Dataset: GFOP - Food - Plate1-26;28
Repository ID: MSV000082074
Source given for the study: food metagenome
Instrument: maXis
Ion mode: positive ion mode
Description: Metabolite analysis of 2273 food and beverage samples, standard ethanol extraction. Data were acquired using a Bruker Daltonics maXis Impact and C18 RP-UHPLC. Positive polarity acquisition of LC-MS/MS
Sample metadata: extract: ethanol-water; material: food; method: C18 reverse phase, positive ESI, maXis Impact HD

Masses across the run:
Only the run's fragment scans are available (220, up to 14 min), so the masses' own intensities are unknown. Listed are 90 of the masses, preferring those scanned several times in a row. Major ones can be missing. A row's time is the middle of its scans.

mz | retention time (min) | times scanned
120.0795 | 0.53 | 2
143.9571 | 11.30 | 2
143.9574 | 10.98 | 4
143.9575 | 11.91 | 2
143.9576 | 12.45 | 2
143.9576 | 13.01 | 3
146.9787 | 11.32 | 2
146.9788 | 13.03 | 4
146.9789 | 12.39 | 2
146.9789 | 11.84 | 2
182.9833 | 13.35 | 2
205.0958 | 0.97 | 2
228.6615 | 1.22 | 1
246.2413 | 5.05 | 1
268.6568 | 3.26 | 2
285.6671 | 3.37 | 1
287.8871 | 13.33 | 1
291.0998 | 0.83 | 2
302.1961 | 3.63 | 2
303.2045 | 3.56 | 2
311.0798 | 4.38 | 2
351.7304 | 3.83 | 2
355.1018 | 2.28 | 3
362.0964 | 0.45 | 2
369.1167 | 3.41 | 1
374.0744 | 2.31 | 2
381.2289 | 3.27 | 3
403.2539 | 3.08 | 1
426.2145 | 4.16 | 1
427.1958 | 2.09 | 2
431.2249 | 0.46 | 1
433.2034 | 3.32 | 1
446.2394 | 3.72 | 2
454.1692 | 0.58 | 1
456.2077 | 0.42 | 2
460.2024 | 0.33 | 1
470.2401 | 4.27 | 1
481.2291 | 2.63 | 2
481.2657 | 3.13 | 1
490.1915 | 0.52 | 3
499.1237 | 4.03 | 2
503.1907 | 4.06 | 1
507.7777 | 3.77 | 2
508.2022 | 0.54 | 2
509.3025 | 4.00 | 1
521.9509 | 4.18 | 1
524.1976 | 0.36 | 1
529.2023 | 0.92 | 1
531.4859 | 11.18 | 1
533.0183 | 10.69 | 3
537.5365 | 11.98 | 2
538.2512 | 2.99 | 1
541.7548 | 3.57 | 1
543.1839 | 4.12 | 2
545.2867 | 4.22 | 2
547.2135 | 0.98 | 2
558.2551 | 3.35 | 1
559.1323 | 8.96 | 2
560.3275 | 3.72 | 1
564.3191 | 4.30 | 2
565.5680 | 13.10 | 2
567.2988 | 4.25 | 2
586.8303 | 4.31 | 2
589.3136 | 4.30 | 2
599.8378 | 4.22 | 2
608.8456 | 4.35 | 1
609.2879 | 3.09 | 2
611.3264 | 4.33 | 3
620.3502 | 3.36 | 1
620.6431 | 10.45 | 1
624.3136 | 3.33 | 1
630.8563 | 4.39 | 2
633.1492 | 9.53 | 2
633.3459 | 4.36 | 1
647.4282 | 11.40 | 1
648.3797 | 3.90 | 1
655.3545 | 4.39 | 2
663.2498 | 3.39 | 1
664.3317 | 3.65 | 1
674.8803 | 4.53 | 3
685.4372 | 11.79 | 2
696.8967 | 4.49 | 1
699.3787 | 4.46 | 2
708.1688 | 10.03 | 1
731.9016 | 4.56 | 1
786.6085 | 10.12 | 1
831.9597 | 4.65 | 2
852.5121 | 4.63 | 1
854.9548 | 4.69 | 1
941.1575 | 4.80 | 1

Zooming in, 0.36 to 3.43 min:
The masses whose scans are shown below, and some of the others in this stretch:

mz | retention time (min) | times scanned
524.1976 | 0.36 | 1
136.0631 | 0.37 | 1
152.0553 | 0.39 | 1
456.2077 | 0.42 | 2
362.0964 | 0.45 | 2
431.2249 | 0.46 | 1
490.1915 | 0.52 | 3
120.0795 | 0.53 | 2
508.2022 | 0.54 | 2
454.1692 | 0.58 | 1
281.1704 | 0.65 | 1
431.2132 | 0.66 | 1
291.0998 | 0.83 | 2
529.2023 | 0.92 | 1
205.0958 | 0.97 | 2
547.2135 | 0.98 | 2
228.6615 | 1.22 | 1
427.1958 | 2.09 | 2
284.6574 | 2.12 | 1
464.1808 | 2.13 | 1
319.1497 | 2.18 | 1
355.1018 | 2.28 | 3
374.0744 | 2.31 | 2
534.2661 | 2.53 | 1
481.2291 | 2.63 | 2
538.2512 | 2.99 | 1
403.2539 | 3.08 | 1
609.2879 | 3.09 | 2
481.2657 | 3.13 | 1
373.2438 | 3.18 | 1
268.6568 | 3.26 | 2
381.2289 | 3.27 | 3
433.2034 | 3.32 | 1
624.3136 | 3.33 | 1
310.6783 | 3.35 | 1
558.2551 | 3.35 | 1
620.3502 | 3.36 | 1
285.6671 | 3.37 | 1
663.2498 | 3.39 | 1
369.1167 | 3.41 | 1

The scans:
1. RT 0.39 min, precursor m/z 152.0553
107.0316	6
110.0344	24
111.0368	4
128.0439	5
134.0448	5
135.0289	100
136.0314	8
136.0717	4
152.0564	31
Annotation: Best ion formula, uncertain: C4H10NO5+. May be an in-source fragment.

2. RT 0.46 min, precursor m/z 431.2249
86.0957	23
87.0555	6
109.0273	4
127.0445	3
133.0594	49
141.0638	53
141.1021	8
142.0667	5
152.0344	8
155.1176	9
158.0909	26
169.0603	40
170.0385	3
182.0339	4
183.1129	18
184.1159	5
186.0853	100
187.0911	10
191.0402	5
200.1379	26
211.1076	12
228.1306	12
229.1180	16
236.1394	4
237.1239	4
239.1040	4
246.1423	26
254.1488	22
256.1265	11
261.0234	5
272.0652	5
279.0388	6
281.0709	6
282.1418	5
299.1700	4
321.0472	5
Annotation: Fragments with one fitting formula: 155.1176 C8H15N2O+, 141.1021 C7H13N2O+, 87.0555 C3H7N2O+, 86.0957 C5H12N+. Formula: undetermined. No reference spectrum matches.

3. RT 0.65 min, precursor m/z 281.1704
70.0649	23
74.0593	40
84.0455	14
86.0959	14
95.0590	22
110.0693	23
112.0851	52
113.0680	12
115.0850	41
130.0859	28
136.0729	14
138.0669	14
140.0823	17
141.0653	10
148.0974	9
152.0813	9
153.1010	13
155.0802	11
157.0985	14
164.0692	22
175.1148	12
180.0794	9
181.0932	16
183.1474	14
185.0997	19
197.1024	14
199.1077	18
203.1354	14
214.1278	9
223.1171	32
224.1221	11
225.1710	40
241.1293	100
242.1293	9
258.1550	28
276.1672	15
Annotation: Fragments with one fitting formula: 130.0859 C6H12NO2+, 115.0850 C5H11N2O+, 95.0590 C5H7N2+, 86.0959 C5H12N+, 74.0593 C3H8NO+, 70.0649 C4H8N+. Formula: undetermined. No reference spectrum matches.

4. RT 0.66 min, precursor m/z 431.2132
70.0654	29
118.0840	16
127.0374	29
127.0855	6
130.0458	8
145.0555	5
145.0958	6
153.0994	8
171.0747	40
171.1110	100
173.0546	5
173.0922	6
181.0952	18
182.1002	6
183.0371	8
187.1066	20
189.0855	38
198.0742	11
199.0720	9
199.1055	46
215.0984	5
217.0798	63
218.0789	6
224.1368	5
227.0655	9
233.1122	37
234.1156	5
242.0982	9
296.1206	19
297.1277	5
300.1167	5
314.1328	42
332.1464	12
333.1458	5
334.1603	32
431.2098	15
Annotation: Ion C18H31N4O8+, likely [M+H]+ of C18H30N4O8; structure open. This scan alone may not settle the call. Confidence 0.70.
Peaks:
- 70.0654 = C4H8N+
- 127.0374 = C6H7O3+
- 127.0855 = C6H11N2O+
- 145.0958 = C6H13N2O2+
- 171.0747 = C7H11N2O3+
- 171.1110 = C8H15N2O2+
- 173.0546 = C6H9N2O4+
- 181.0952 = C9H13N2O2+
- 187.1066 = C8H15N2O3+
- 189.0855 = C7H13N2O4+
- 198.0742 = C9H12NO4+
- 199.1055 = C9H15N2O3+
- 217.0798 = C8H13N2O5+
- 218.0789 = C12H12NO3+
- 224.1368 = C11H18N3O2+
- 227.0655 = C9H11N2O5+
- 233.1122 = C9H17N2O5+
- 296.1206 = C13H18N3O5+
- 297.1277 = C10H21N2O8+
- 300.1167 = C12H18N3O6+
- 314.1328 = C13H20N3O6+
- 332.1464 = C16H20N4O4+•
- 431.2098 = C18H31N4O8+ precursor
Structure candidates for C18H30N4O8 [M+H]+, most likely first:
- 13% CC(C)C(N)C(=O)N1CCCC1C(=O)NC(CO)C(=O)NC(CCC(=O)O)C(=O)O (in silico)
- 87% something else

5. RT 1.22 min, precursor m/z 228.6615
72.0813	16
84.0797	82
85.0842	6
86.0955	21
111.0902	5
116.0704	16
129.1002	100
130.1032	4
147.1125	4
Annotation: Formula: undetermined. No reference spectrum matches.

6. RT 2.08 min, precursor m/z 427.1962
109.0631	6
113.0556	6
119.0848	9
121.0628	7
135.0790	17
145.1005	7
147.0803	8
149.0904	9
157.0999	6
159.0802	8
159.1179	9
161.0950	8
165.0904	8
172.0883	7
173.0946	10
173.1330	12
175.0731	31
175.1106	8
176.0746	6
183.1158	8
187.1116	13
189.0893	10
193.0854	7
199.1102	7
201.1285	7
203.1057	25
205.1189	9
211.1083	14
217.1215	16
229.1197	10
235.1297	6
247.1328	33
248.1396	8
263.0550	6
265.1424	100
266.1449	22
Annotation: Ion C21H31O9+, likely [M+H]+ of C21H30O9; structure open. Confidence 0.92.
Peaks:
- 109.0631 = C7H9O+
- 119.0848 = C9H11+
- 121.0628 = C8H9O+
- 135.0790 = C9H11O+
- 145.1005 = C11H13+
- 147.0803 = C10H11O+
- 157.0999 = C12H13+
- 161.0950 = C11H13O+
- 165.0904 = C10H13O2+
- 173.0946 = C12H13O+
- 175.0731 = C11H11O2+
- 175.1106 = C12H15O+
- 183.1158 = C14H15+
- 189.0893 = C12H13O2+
- 193.0854 = C11H13O3+
- 199.1102 = C14H15O+
- 203.1057 = C13H15O2+
- 217.1215 = C14H17O2+
- 229.1197 = C15H17O2+
- 235.1297 = C14H19O3+
- 265.1424 = C15H21O4+

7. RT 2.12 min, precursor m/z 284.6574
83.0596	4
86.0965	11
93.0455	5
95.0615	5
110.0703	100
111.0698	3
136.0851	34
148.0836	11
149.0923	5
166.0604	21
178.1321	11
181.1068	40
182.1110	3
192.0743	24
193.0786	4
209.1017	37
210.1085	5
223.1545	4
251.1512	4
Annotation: Formula: undetermined. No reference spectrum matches.

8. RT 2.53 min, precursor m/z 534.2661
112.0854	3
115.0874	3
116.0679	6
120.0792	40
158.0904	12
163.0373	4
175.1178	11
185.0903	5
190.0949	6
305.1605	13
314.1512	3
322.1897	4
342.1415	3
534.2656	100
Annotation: Fragments with one fitting formula: 158.0904 C6H12N3O2+, 120.0792 C8H10N+, 112.0854 C5H10N3+. Formula: undetermined. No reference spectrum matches.

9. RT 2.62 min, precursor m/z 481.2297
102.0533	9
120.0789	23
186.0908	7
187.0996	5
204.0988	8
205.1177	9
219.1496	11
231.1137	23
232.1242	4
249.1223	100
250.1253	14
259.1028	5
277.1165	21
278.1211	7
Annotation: Ion C22H33N4O8+, likely [M+H]+ of C22H32N4O8; structure open. Confidence 0.96.
Peaks:
- 102.0533 = C4H8NO2+
- 120.0789 = C8H10N+
- 186.0908 = C12H12NO+
- 205.1177 = C8H17N2O4+
- 231.1137 = C18H15+
- 249.1223 = C13H17N2O3+
- 277.1165 = C14H17N2O4+
Structure candidates for C22H32N4O8 [M+H]+, most likely first:
- 17% CC(C)C(NC(=O)C(Cc1ccccc1)NC(=O)C(N)CCC(=O)O)C(=O)NC(CO)C(=O)O (in silico)
- 83% something else

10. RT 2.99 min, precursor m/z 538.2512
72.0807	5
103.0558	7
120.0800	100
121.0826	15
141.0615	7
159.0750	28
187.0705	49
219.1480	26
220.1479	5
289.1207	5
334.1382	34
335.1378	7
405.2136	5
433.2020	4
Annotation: Fragments with one fitting formula: 159.0750 C6H11N2O3+, 120.0800 C8H10N+. Formula: undetermined. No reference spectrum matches.

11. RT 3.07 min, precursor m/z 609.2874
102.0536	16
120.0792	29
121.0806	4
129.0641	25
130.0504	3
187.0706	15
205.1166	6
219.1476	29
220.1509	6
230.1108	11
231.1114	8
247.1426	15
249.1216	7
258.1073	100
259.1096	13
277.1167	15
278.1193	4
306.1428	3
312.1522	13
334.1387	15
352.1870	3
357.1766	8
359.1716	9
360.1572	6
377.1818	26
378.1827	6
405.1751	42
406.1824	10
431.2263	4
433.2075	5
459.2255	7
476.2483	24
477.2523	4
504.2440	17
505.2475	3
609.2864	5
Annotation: Ion C27H41N6O10+, likely [M+H]+ of C27H40N6O10; structure open. Confidence 0.91. Class: Polypeptides.
Peaks:
- 102.0536 = C4H8NO2+
- 120.0792 = C8H10N+
- 129.0641 = C5H9N2O2+
- 219.1476 = C13H19N2O+
- 230.1108 = C9H16N3O4+
- 231.1114 = C13H15N2O2+
- 247.1426 = C14H19N2O2+
- 249.1216 = C13H17N2O3+
- 258.1073 = C10H16N3O5+
- 312.1522 = C14H22N3O5+
- 357.1766 = C20H25N2O4+
- 360.1572 = C11H26N3O10+
- 377.1818 = C20H27NO6+•
- 406.1824 = C21H28NO7+
- 504.2440 = C24H34N5O7+
- 609.2864 = C27H41N6O10+ precursor
Structure candidates for C27H40N6O10 [M+H]+, most likely first:
- 11% CC(N)C(=O)NCC(=O)NC(CCC(=O)O)C(=O)NC(Cc1ccccc1)C(=O)NC(C(=O)NC(CO)C(=O)O)C(C)C (in silico)
- 89% something else

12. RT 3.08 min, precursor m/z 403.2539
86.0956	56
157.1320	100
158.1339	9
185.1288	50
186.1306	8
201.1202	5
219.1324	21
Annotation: Ion C18H35N4O6+, likely [M+H]+ of C18H34N4O6; structure open. Confidence 0.96. Class: Polypeptides.
Peaks:
- 86.0956 = C5H12N+
- 157.1320 = C8H17N2O+
- 219.1324 = C9H19N2O4+

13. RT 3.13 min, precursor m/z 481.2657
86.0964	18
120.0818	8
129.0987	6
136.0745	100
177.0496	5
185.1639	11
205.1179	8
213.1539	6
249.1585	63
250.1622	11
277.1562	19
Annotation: Ion C23H37N4O7+, likely [M+H]+ of C23H36N4O7; structure open. Confidence 0.99.
Peaks:
- 86.0964 = C5H12N+
- 136.0745 = C8H10NO+
- 177.0496 = C5H9N2O5+
- 185.1639 = C10H21N2O+
- 205.1179 = C8H17N2O4+
- 249.1585 = C14H21N2O2+
- 277.1562 = C20H21O+

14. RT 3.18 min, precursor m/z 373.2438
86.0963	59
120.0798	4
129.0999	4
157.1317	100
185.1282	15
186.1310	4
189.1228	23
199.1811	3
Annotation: Ion C17H33N4O5+, likely [M+H]+ of C17H32N4O5; structure open. Confidence 0.98.
Peaks:
- 86.0963 = C5H12N+
- 157.1317 = C8H17N2O+
- 189.1228 = C8H17N2O3+

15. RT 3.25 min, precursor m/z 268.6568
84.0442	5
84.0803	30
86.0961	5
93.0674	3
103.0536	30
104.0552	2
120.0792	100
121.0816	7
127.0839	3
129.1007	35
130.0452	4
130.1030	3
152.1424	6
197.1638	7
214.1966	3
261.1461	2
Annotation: Formula: undetermined. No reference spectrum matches.

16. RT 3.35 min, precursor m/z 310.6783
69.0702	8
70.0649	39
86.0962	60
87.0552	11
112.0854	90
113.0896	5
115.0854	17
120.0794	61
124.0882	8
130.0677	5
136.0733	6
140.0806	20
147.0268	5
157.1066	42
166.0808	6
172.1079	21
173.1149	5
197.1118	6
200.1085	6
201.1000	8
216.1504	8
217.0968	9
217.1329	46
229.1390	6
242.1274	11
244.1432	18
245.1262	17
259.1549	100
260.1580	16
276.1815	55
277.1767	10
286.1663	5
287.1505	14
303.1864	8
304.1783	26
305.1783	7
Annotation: Fragments with one fitting formula: 87.0552 C3H7N2O+, 86.0962 C5H12N+, 70.0649 C4H8N+, 69.0702 C5H9+. Formula: undetermined. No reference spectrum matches.

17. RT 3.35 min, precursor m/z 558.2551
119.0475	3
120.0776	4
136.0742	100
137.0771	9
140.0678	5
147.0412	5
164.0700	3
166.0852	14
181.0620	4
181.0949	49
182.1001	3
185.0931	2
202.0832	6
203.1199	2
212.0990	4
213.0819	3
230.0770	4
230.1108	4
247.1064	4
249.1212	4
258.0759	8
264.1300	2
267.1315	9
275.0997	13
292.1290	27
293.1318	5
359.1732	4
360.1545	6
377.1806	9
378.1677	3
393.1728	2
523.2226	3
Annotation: Ion C27H36N5O8+, likely [M+H]+ of C27H35N5O8; structure open. Confidence 0.99.
Peaks:
- 136.0742 = C8H10NO+
- 166.0852 = C9H12NO2+
- 181.0949 = C9H13N2O2+
- 230.1108 = C9H16N3O4+
- 247.1064 = C13H15N2O3+
- 249.1212 = C13H17N2O3+
- 258.0759 = C15H8N5+
- 267.1315 = C13H19N2O4+
- 275.0997 = C14H15N2O4+
Structure candidates for C27H35N5O8 [M+H]+, most likely first:
- 21% CC(O)C(NC(=O)C(CCC(N)=O)NC(=O)C(N)Cc1ccc(O)cc1)C(=O)NC(Cc1ccccc1)C(=O)O (in silico)
- 79% something else

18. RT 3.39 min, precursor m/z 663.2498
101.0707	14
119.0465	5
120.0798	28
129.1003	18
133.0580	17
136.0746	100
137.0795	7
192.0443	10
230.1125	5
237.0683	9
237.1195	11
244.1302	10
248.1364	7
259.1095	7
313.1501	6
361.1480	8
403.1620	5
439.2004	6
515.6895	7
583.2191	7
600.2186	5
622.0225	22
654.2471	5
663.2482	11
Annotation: Fragments with one fitting formula: 120.0798 C8H10N+, 101.0707 C4H9N2O+. Formula: undetermined. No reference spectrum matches.

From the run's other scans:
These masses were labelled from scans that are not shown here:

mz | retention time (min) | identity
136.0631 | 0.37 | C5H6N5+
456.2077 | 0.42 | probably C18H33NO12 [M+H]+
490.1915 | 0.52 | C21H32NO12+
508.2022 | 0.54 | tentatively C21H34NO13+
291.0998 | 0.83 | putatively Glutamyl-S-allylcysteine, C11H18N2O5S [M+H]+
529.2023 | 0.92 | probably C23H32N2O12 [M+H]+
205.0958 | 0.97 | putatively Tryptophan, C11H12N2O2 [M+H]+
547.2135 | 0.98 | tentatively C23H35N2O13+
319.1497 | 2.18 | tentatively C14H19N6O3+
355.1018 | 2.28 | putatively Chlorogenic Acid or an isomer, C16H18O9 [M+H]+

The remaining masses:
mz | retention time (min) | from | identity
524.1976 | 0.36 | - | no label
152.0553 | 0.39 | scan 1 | tentatively C4H10NO5+
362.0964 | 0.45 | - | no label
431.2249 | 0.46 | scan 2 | no label
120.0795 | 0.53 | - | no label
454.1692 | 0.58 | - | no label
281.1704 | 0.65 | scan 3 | no label
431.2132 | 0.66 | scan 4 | probably C18H30N4O8 [M+H]+
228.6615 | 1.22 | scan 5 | no label
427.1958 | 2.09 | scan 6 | probably C21H30O9 [M+H]+
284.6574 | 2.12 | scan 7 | no label
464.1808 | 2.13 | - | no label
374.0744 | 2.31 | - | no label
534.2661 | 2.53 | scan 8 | no label
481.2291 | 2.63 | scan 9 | probably C22H32N4O8 [M+H]+
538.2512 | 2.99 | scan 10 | no label
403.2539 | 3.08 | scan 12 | probably C18H34N4O6 [M+H]+
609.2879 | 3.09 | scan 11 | probably C27H40N6O10 [M+H]+
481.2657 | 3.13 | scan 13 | probably C23H36N4O7 [M+H]+
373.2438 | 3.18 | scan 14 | probably C17H32N4O5 [M+H]+
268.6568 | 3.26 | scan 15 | no label
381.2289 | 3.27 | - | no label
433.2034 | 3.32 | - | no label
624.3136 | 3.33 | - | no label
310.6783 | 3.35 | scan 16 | no label
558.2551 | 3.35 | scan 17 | probably C27H35N5O8 [M+H]+
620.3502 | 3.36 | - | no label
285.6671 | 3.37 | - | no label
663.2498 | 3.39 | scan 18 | no label
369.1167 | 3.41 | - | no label